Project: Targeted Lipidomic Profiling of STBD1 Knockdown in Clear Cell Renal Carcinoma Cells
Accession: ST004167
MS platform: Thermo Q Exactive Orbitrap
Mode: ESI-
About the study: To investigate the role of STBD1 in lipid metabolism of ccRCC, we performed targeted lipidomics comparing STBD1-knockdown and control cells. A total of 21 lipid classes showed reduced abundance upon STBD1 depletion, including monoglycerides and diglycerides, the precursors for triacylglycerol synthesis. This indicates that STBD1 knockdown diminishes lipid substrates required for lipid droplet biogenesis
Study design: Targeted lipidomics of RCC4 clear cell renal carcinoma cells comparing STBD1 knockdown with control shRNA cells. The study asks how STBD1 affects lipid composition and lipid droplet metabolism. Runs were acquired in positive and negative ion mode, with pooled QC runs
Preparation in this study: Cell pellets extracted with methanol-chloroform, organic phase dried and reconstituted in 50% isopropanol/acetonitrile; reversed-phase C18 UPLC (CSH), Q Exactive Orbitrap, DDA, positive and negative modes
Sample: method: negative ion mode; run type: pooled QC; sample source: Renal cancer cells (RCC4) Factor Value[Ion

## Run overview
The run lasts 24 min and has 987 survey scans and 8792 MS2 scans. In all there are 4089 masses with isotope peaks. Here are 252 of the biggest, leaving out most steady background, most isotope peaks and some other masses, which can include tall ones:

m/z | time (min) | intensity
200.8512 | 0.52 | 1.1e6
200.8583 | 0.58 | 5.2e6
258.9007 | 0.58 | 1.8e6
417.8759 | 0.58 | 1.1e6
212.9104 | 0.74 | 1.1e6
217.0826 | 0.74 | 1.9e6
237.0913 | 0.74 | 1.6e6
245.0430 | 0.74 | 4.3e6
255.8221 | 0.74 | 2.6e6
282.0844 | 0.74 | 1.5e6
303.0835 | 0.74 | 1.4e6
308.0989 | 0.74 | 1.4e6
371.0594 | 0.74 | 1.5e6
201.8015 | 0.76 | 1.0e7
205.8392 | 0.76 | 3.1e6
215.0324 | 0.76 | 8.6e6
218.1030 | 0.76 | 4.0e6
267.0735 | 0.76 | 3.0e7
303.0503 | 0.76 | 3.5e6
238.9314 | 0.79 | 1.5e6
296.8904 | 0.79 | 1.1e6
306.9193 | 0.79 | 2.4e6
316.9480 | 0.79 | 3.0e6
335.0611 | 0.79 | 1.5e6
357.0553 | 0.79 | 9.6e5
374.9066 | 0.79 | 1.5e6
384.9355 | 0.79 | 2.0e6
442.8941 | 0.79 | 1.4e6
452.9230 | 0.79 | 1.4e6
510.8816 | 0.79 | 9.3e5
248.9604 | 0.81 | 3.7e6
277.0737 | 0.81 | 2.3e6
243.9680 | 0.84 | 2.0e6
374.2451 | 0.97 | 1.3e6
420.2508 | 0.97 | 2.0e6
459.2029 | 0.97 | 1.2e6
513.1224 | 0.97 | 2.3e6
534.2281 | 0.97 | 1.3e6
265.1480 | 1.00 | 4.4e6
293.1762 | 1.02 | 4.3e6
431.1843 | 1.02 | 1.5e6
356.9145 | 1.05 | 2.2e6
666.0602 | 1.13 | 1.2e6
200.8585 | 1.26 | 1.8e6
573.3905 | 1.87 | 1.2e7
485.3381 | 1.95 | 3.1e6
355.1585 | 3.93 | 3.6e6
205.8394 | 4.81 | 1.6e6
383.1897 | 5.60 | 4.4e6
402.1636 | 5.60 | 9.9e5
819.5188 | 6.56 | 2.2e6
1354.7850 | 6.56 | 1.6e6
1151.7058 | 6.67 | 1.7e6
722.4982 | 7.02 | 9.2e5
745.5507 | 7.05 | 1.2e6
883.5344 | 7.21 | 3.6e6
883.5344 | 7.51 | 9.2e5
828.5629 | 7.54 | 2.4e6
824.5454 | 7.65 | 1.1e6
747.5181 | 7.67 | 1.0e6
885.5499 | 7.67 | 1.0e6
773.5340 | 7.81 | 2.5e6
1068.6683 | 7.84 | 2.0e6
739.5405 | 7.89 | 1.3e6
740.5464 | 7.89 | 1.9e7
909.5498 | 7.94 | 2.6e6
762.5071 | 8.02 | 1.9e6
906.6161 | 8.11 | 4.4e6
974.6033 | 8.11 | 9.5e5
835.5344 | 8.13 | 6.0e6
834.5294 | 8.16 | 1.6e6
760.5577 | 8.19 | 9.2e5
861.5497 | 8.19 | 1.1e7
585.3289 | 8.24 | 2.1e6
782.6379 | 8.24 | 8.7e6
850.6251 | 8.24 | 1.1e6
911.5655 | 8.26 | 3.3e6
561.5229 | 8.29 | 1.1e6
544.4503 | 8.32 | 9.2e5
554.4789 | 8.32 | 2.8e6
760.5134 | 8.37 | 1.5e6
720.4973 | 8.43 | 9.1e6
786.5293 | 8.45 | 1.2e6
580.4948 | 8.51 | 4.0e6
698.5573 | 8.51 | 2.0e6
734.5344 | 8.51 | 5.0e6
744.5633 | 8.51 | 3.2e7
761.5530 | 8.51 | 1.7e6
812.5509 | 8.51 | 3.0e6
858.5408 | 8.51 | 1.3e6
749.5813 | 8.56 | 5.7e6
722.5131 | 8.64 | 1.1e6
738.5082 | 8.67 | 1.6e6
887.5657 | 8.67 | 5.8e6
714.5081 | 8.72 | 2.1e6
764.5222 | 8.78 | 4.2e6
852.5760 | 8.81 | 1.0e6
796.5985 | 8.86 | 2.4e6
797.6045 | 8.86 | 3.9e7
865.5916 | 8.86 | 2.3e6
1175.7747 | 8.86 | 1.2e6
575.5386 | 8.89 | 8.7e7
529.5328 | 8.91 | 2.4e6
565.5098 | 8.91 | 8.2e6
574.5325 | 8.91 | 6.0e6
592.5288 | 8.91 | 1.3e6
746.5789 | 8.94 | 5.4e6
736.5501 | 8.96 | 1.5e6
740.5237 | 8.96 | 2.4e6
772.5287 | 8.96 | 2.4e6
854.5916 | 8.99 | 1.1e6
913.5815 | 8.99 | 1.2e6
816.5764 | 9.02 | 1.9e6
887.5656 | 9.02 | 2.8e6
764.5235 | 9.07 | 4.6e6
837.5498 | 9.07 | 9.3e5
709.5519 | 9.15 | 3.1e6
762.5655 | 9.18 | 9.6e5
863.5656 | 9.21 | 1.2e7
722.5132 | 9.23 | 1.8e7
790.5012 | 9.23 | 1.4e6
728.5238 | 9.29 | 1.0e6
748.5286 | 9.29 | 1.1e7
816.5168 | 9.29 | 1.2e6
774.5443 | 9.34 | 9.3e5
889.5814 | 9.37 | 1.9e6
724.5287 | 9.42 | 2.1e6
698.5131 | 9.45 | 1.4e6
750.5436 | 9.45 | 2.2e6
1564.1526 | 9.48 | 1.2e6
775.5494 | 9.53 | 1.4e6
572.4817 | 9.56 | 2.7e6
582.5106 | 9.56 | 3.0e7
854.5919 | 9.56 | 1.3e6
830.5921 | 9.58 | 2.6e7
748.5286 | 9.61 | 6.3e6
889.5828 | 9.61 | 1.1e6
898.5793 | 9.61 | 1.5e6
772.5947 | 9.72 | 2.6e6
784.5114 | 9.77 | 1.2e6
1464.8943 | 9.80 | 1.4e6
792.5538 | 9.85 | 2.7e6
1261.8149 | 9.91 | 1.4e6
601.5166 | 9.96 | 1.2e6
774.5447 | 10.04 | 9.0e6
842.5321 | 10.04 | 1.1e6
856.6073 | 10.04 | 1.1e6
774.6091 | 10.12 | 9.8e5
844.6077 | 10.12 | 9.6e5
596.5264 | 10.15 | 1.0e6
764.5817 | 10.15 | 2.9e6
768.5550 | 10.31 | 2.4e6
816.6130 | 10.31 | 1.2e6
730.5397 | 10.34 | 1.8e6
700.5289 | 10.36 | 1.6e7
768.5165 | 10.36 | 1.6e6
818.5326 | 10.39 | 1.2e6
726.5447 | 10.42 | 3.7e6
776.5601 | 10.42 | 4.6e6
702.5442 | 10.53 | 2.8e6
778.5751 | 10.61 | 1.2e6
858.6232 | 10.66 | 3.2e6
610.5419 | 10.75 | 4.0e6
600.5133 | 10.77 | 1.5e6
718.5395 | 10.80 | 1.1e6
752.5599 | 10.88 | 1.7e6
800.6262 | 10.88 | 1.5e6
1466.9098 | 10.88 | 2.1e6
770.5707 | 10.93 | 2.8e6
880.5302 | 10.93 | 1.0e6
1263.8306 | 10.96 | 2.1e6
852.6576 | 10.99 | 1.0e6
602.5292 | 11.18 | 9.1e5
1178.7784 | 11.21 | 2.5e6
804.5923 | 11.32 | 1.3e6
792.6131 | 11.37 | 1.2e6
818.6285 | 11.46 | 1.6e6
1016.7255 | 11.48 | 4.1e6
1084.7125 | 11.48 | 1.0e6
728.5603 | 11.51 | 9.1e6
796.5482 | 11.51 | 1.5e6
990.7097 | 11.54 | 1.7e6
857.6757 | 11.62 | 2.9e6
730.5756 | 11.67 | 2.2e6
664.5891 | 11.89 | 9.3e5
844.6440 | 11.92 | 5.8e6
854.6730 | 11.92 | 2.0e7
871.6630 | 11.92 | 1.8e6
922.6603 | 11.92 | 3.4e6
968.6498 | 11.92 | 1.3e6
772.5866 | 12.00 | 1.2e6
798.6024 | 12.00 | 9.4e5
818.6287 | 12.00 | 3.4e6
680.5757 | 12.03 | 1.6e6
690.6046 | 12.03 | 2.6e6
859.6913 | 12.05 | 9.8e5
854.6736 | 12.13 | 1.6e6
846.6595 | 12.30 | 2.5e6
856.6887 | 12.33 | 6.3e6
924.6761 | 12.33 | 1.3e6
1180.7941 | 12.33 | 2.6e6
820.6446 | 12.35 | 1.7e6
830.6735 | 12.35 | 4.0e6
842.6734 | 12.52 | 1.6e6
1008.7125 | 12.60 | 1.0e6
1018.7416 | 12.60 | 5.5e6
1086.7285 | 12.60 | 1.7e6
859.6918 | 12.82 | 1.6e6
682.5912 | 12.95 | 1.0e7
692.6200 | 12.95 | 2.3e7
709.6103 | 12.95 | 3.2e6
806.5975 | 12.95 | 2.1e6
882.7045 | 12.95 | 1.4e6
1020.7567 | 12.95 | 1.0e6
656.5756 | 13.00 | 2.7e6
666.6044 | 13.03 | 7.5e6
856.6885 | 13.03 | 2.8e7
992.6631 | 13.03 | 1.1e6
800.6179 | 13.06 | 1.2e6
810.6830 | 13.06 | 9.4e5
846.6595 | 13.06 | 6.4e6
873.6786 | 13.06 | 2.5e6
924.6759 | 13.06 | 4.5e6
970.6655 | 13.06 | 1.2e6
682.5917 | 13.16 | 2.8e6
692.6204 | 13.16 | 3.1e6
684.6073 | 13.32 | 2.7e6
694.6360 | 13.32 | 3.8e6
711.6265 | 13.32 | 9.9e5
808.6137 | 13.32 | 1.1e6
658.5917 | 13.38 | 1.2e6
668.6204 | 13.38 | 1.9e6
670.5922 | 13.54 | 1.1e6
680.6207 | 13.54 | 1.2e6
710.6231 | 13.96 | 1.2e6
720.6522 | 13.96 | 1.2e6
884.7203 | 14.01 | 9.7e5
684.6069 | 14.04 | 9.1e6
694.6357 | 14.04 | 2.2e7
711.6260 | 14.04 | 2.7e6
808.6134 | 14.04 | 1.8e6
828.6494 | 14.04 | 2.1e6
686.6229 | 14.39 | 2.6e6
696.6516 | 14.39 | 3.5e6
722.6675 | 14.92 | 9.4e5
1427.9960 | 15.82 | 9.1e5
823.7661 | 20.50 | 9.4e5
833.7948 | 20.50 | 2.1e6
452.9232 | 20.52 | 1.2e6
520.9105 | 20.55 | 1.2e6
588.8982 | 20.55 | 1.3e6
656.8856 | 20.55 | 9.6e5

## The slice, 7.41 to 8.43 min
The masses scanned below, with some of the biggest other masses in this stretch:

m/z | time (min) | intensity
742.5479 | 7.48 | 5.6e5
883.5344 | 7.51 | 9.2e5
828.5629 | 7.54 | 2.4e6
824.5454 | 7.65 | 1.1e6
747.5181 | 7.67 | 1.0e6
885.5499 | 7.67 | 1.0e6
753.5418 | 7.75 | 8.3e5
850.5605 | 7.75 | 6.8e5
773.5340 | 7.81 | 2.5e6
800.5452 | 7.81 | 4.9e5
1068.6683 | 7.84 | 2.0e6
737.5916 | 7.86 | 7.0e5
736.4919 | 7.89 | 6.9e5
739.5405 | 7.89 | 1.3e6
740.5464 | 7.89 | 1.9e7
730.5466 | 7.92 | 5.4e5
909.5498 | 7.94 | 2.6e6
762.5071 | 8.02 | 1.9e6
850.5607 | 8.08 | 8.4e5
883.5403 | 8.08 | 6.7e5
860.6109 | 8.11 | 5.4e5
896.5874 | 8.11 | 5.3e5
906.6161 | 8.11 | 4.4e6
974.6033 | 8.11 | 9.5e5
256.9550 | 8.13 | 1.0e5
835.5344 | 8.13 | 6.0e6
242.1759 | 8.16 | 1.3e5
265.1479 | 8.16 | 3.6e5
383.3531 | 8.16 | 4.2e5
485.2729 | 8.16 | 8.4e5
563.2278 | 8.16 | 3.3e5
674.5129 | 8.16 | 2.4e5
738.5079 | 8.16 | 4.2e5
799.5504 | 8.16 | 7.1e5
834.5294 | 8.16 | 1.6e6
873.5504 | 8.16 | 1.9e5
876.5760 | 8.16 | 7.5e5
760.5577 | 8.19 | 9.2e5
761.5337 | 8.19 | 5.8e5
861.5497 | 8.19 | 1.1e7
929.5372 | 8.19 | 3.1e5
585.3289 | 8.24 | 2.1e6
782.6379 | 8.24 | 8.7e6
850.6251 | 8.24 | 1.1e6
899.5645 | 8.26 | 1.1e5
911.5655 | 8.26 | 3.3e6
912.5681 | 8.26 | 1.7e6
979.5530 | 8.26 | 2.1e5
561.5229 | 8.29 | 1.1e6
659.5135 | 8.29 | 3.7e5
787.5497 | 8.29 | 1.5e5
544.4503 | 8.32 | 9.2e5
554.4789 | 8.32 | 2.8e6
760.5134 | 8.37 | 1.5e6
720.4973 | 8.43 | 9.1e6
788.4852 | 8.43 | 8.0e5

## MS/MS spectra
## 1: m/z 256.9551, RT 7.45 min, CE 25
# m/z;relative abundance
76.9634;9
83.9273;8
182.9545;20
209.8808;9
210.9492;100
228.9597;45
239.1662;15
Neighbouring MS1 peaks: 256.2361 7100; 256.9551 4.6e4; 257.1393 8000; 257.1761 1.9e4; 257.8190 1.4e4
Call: Reads as inorganic or metal-containing ion. Confidence 0.80.

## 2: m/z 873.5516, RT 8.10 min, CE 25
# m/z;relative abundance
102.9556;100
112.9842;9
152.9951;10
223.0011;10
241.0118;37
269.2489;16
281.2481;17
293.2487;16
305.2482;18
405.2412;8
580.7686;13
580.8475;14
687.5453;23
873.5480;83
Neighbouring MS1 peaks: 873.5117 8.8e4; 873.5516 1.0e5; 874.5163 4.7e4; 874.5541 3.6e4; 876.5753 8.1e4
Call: The ion is C46H82O13P-.

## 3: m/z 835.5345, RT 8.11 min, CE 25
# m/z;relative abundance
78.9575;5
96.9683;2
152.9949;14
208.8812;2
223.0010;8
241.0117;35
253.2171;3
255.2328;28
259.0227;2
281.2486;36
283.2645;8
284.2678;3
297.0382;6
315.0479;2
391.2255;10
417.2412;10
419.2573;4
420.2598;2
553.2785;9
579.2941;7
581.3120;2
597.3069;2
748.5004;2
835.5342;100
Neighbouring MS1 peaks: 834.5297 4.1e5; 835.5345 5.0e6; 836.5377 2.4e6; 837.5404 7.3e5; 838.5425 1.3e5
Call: The ion is C46H77NO10P-. Confidence 0.93. Likely class: Glycerophospholipids. The selected precursor is its M+1 isotope peak.

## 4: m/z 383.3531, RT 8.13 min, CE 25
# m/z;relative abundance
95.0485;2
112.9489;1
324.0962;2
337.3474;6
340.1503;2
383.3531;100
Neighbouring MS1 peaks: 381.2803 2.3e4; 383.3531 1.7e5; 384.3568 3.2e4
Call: The ion is C24H47O3-. Confidence 0.98. Likely class: Fatty Acyls.
Peak assignments:
  383.3531 = C24H47O3- (precursor)
  337.3474 = C23H45O- loss of CH2O2

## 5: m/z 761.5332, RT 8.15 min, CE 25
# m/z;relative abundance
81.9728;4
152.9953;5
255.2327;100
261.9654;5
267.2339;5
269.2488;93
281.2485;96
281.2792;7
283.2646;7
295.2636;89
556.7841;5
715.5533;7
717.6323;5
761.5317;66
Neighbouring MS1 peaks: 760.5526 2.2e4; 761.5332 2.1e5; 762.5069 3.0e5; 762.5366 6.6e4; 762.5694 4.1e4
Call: Level 3: PG 35:1 | C41H79O10P | [M-H]-.
Peak assignments:
  761.5317 = C41H78O10P- (precursor)
  295.2636 = C19H35O2-
  283.2646 = C18H35O2-
  281.2485 = C18H33O2-
  269.2488 = C17H33O2-
  255.2327 = C16H31O2-
  152.9953 = C3H6O5P-

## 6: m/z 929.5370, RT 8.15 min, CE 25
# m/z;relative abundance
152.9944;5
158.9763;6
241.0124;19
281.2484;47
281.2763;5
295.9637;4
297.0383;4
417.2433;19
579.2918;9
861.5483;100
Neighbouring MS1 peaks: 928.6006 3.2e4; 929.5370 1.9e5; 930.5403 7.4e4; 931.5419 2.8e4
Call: The ion is C46H83NaO15P-. Confidence 0.96. Likely class: Glycerophospholipids. This ion alone may not settle the call.
Peak assignments:
  579.2918 = C25H49NaO11P-
  417.2433 = C28H33O3-
  281.2484 = C18H33O2-

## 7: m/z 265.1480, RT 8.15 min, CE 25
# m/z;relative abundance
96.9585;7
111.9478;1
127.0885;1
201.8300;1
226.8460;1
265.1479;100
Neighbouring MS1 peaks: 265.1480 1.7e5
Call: Ion formula probably C12H25O4S-.

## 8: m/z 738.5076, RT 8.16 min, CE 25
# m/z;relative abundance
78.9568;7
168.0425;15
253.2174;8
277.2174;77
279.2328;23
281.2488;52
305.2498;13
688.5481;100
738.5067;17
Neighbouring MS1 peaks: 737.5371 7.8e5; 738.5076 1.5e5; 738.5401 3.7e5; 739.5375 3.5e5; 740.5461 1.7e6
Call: The ion is C41H73NO8P-. Confidence 0.99. Likely class: Glycerophospholipids. The spectrum may be mixed.
Peak assignments:
  738.5067 = C41H73NO8P- (precursor)
  281.2488 = C18H33O2-
  279.2328 = C18H31O2-
  277.2174 = C18H29O2-
  253.2174 = C16H29O2-
  168.0425 = C4H11NO4P-

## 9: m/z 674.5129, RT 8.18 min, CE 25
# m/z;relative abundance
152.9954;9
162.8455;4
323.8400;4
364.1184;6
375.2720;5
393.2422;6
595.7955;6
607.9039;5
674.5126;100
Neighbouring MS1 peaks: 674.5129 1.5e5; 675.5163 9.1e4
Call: Ion formula probably C37H73NO7P-.

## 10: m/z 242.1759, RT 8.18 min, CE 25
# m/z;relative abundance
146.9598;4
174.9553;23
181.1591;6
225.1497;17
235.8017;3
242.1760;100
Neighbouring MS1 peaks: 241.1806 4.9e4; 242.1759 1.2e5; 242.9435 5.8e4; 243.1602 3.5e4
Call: C13H24NO3-; most likely C13H25NO3 as [M-H]-. No structure assigned.

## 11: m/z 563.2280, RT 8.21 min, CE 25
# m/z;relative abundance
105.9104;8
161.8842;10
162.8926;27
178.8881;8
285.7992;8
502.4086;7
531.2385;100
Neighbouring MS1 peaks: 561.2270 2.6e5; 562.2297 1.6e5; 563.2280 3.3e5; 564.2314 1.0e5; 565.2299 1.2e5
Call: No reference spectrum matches. Ranked ion formulas (unconfirmed): C32H35O9- 0.16.

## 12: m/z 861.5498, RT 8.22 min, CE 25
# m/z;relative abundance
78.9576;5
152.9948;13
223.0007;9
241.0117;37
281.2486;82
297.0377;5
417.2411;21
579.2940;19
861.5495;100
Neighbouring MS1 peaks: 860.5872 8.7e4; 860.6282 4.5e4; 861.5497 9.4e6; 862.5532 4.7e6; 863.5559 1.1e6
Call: Lipid: PI 18:1_18:1 (C45H83O13P, [M-H]-).
Peak assignments:
  861.5495 = C45H82O13P- (precursor)
  579.2940 = C27H48O11P-
  417.2411 = C21H38O6P-
  297.0377 = C9H14O9P-
  281.2486 = C18H33O2-
  241.0117 = C6H10O8P-
  223.0007 = C6H8O7P-
  152.9948 = C3H6O5P-

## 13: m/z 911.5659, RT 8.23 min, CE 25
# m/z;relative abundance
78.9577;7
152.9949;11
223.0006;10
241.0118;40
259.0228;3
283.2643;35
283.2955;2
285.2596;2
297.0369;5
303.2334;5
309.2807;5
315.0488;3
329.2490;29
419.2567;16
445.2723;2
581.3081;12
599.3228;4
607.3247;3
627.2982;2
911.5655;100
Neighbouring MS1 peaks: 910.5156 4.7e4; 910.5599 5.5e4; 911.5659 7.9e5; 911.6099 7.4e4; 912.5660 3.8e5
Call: phosphatidylinositol; PI 18:0_22:5; C49H85O13P; [M-H]-.
Peak assignments:
  911.5655 = C49H84O13P- (precursor)
  607.3247 = C29H52O11P-
  581.3081 = C27H50O11P-
  445.2723 = C23H42O6P-
  419.2567 = C21H40O6P-
  329.2490 = C22H33O2-
  315.0488 = C9H16O10P-
  309.2807 = C20H37O2-
  303.2334 = C20H31O2-
  285.2596 = C21H33-
  283.2643 = C18H35O2-
  259.0228 = C6H12O9P-
  241.0118 = C6H10O8P-
  223.0006 = C6H8O7P-
  152.9949 = C3H6O5P-

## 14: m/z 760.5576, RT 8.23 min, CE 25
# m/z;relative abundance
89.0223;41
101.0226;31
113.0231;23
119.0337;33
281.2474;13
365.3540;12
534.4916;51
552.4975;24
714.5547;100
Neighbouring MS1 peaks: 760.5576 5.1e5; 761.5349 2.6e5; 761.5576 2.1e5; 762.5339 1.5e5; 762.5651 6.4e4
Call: The ion is C41H78NO11-.

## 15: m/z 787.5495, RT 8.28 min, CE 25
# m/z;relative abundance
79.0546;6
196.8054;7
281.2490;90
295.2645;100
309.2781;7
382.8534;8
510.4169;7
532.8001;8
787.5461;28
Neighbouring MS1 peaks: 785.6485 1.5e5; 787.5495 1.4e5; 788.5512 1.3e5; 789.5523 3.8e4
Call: Ion formula probably C43H80O10P-. Confidence 0.80. Likely class: Glycerophospholipids.
Peak assignments:
  787.5461 = C43H80O10P- (precursor)
  295.2645 = C19H35O2-
  281.2490 = C18H33O2-
  79.0546 = C6H7-

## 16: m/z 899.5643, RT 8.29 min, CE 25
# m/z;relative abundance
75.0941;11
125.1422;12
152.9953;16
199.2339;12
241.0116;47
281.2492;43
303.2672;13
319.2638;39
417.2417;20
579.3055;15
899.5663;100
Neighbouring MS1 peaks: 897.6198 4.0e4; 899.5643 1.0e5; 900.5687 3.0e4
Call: Lipid: PI 18:1_21:3 (C48H85O13P, [M-H]-).
Peak assignments:
  899.5663 = C48H84O13P- (precursor)
  417.2417 = C21H38O6P-
  319.2638 = C21H35O2-
  281.2492 = C18H33O2-
  241.0116 = C6H10O8P-
  152.9953 = C3H6O5P-

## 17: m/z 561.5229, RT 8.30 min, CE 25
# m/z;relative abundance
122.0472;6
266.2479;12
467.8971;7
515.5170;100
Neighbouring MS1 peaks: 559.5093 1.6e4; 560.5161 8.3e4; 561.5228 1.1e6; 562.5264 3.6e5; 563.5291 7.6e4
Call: Reads as inorganic or metal-containing ion. Confidence 0.65.

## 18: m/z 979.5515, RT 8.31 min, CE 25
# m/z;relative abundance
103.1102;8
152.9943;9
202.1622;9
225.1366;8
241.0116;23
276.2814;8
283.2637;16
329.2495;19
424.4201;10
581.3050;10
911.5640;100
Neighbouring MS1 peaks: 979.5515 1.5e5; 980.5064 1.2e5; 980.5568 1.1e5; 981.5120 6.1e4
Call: Elutes with scan 13, and together they fit one molecule, C49H85O13P, as [M-H]- there and [M-H+HCOONa]- here. Probably PI 40:5, C49H85O13P, as [M-H+HCOONa]-. This ion alone may not settle the call. Confidence 0.84.
Peak assignments:
  283.2637 = C18H35O2-
  152.9943 = CH7NaO5P-

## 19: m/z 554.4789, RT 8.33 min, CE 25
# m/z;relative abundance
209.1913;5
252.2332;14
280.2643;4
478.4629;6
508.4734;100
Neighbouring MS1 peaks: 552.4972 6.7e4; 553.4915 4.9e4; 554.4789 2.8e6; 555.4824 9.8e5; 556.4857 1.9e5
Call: The ion is C33H64NO5-. Confidence 1.00. Likely class: Sphingolipids.
Peak assignments:
  508.4734 = C32H62NO3- loss of CH2O2
  478.4629 = C31H60NO2- loss of C2H4O3
  280.2643 = C18H34NO-
  252.2332 = C16H30NO-
  209.1913 = C14H25O-

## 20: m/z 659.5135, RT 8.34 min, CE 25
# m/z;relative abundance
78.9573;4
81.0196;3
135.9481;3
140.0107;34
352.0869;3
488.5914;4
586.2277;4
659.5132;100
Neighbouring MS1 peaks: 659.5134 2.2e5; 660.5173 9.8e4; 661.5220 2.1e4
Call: Ion formula probably C36H72N2O6P-.

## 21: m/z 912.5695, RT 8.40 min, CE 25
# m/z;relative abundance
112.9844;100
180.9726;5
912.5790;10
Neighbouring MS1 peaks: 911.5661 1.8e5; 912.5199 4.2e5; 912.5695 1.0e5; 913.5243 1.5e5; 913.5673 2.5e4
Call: The ion is C49H84O13P-. The selected precursor is its M+1 isotope peak. The spectrum may be mixed.

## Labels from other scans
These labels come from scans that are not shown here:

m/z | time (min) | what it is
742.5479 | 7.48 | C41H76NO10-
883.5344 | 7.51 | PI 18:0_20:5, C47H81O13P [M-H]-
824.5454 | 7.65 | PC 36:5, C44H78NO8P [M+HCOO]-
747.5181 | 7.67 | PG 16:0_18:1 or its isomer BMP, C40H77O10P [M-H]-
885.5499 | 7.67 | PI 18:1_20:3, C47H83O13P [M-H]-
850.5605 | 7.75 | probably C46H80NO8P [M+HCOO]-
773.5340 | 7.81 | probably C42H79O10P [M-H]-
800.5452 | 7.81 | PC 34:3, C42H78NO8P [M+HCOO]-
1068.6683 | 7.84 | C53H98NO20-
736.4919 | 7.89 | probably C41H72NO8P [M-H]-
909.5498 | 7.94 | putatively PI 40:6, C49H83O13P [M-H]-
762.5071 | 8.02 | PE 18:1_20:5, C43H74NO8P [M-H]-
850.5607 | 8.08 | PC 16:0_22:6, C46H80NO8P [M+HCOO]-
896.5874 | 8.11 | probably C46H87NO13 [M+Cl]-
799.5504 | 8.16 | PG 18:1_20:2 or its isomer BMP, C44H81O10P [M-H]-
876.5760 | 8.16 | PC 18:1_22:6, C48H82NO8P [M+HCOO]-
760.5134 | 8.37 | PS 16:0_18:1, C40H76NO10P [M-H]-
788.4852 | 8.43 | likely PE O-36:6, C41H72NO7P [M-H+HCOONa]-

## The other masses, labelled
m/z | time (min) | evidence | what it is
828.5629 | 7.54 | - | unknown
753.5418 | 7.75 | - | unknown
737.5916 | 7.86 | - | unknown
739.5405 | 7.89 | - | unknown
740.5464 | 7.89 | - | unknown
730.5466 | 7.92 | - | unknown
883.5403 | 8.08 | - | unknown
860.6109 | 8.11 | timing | probably [M-H]- of the molecule that gives 896.5874 (C46H87NO13)
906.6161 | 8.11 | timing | probably [M+HCOO]- of the molecule that gives 896.5874 (C46H87NO13)
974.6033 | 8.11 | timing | probably [M+CF3COO]- of the molecule that gives 896.5874 (C46H87NO13)
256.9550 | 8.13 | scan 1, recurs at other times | probably an inorganic or metal-containing ion (perhaps background, or a peak's tail)
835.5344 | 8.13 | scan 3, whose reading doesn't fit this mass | unknown
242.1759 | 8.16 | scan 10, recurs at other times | probably C13H25NO3 [M-H]- (perhaps background, or a peak's tail)
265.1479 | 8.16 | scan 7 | tentatively C12H25O4S-
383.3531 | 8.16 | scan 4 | C24H47O3-
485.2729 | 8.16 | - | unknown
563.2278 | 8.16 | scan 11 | unknown
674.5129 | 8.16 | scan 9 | tentatively C37H73NO7P-
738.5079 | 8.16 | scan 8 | C41H73NO8P- (the spectrum may be mixed)
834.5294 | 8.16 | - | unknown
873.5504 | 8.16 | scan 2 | probably C46H82O13P-
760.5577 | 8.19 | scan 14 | probably C41H78NO11-
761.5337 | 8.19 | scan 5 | PG 35:1 or its isomer BMP, C41H79O10P [M-H]-
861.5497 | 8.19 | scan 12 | PI 18:1_18:1, C45H83O13P [M-H]-
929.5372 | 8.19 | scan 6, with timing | probably [M-H+HCOONa]- of the molecule that gives 861.5497 (PI 18:1_18:1)
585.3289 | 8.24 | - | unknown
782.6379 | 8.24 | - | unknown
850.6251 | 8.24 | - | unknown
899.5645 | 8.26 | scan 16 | PI 18:1_21:3, C48H85O13P [M-H]-
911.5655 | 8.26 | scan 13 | PI 18:0_22:5, C49H85O13P [M-H]-
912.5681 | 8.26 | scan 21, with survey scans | probably an isotope peak of 911.5655
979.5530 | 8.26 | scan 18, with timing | probably [M-H+HCOONa]- of the molecule that gives 911.5655 (PI 18:0_22:5)
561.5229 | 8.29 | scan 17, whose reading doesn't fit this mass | unknown
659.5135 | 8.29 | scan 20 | tentatively C36H72N2O6P-
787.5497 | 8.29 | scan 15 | tentatively C43H80O10P-
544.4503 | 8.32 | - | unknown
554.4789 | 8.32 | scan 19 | C33H64NO5-
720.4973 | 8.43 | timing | probably [M-H]- of the molecule that gives 788.4852 (likely PE O-36:6)

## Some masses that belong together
- At 8.11 min, 4 masses probably come from one molecule, C46H87NO13: 896.5874 [M+Cl]-, 860.6109 [M-H]-, 906.6161 [M+HCOO]- and 974.6033 [M+CF3COO]-.
- At 8.19 min, 2 masses probably come from one molecule, PI 18:1_18:1 (C45H83O13P): 861.5497 [M-H]- and 929.5372 [M-H+HCOONa]-.
- At 8.26 min, 2 masses probably come from one molecule, PI 18:0_22:5 (C49H85O13P): 911.5655 [M-H]- and 979.5530 [M-H+HCOONa]-.
- At 8.43 min, 2 masses probably come from one molecule, likely PE O-36:6 (C41H72NO7P): 788.4852 [M-H+HCOONa]- and 720.4973 [M-H]-.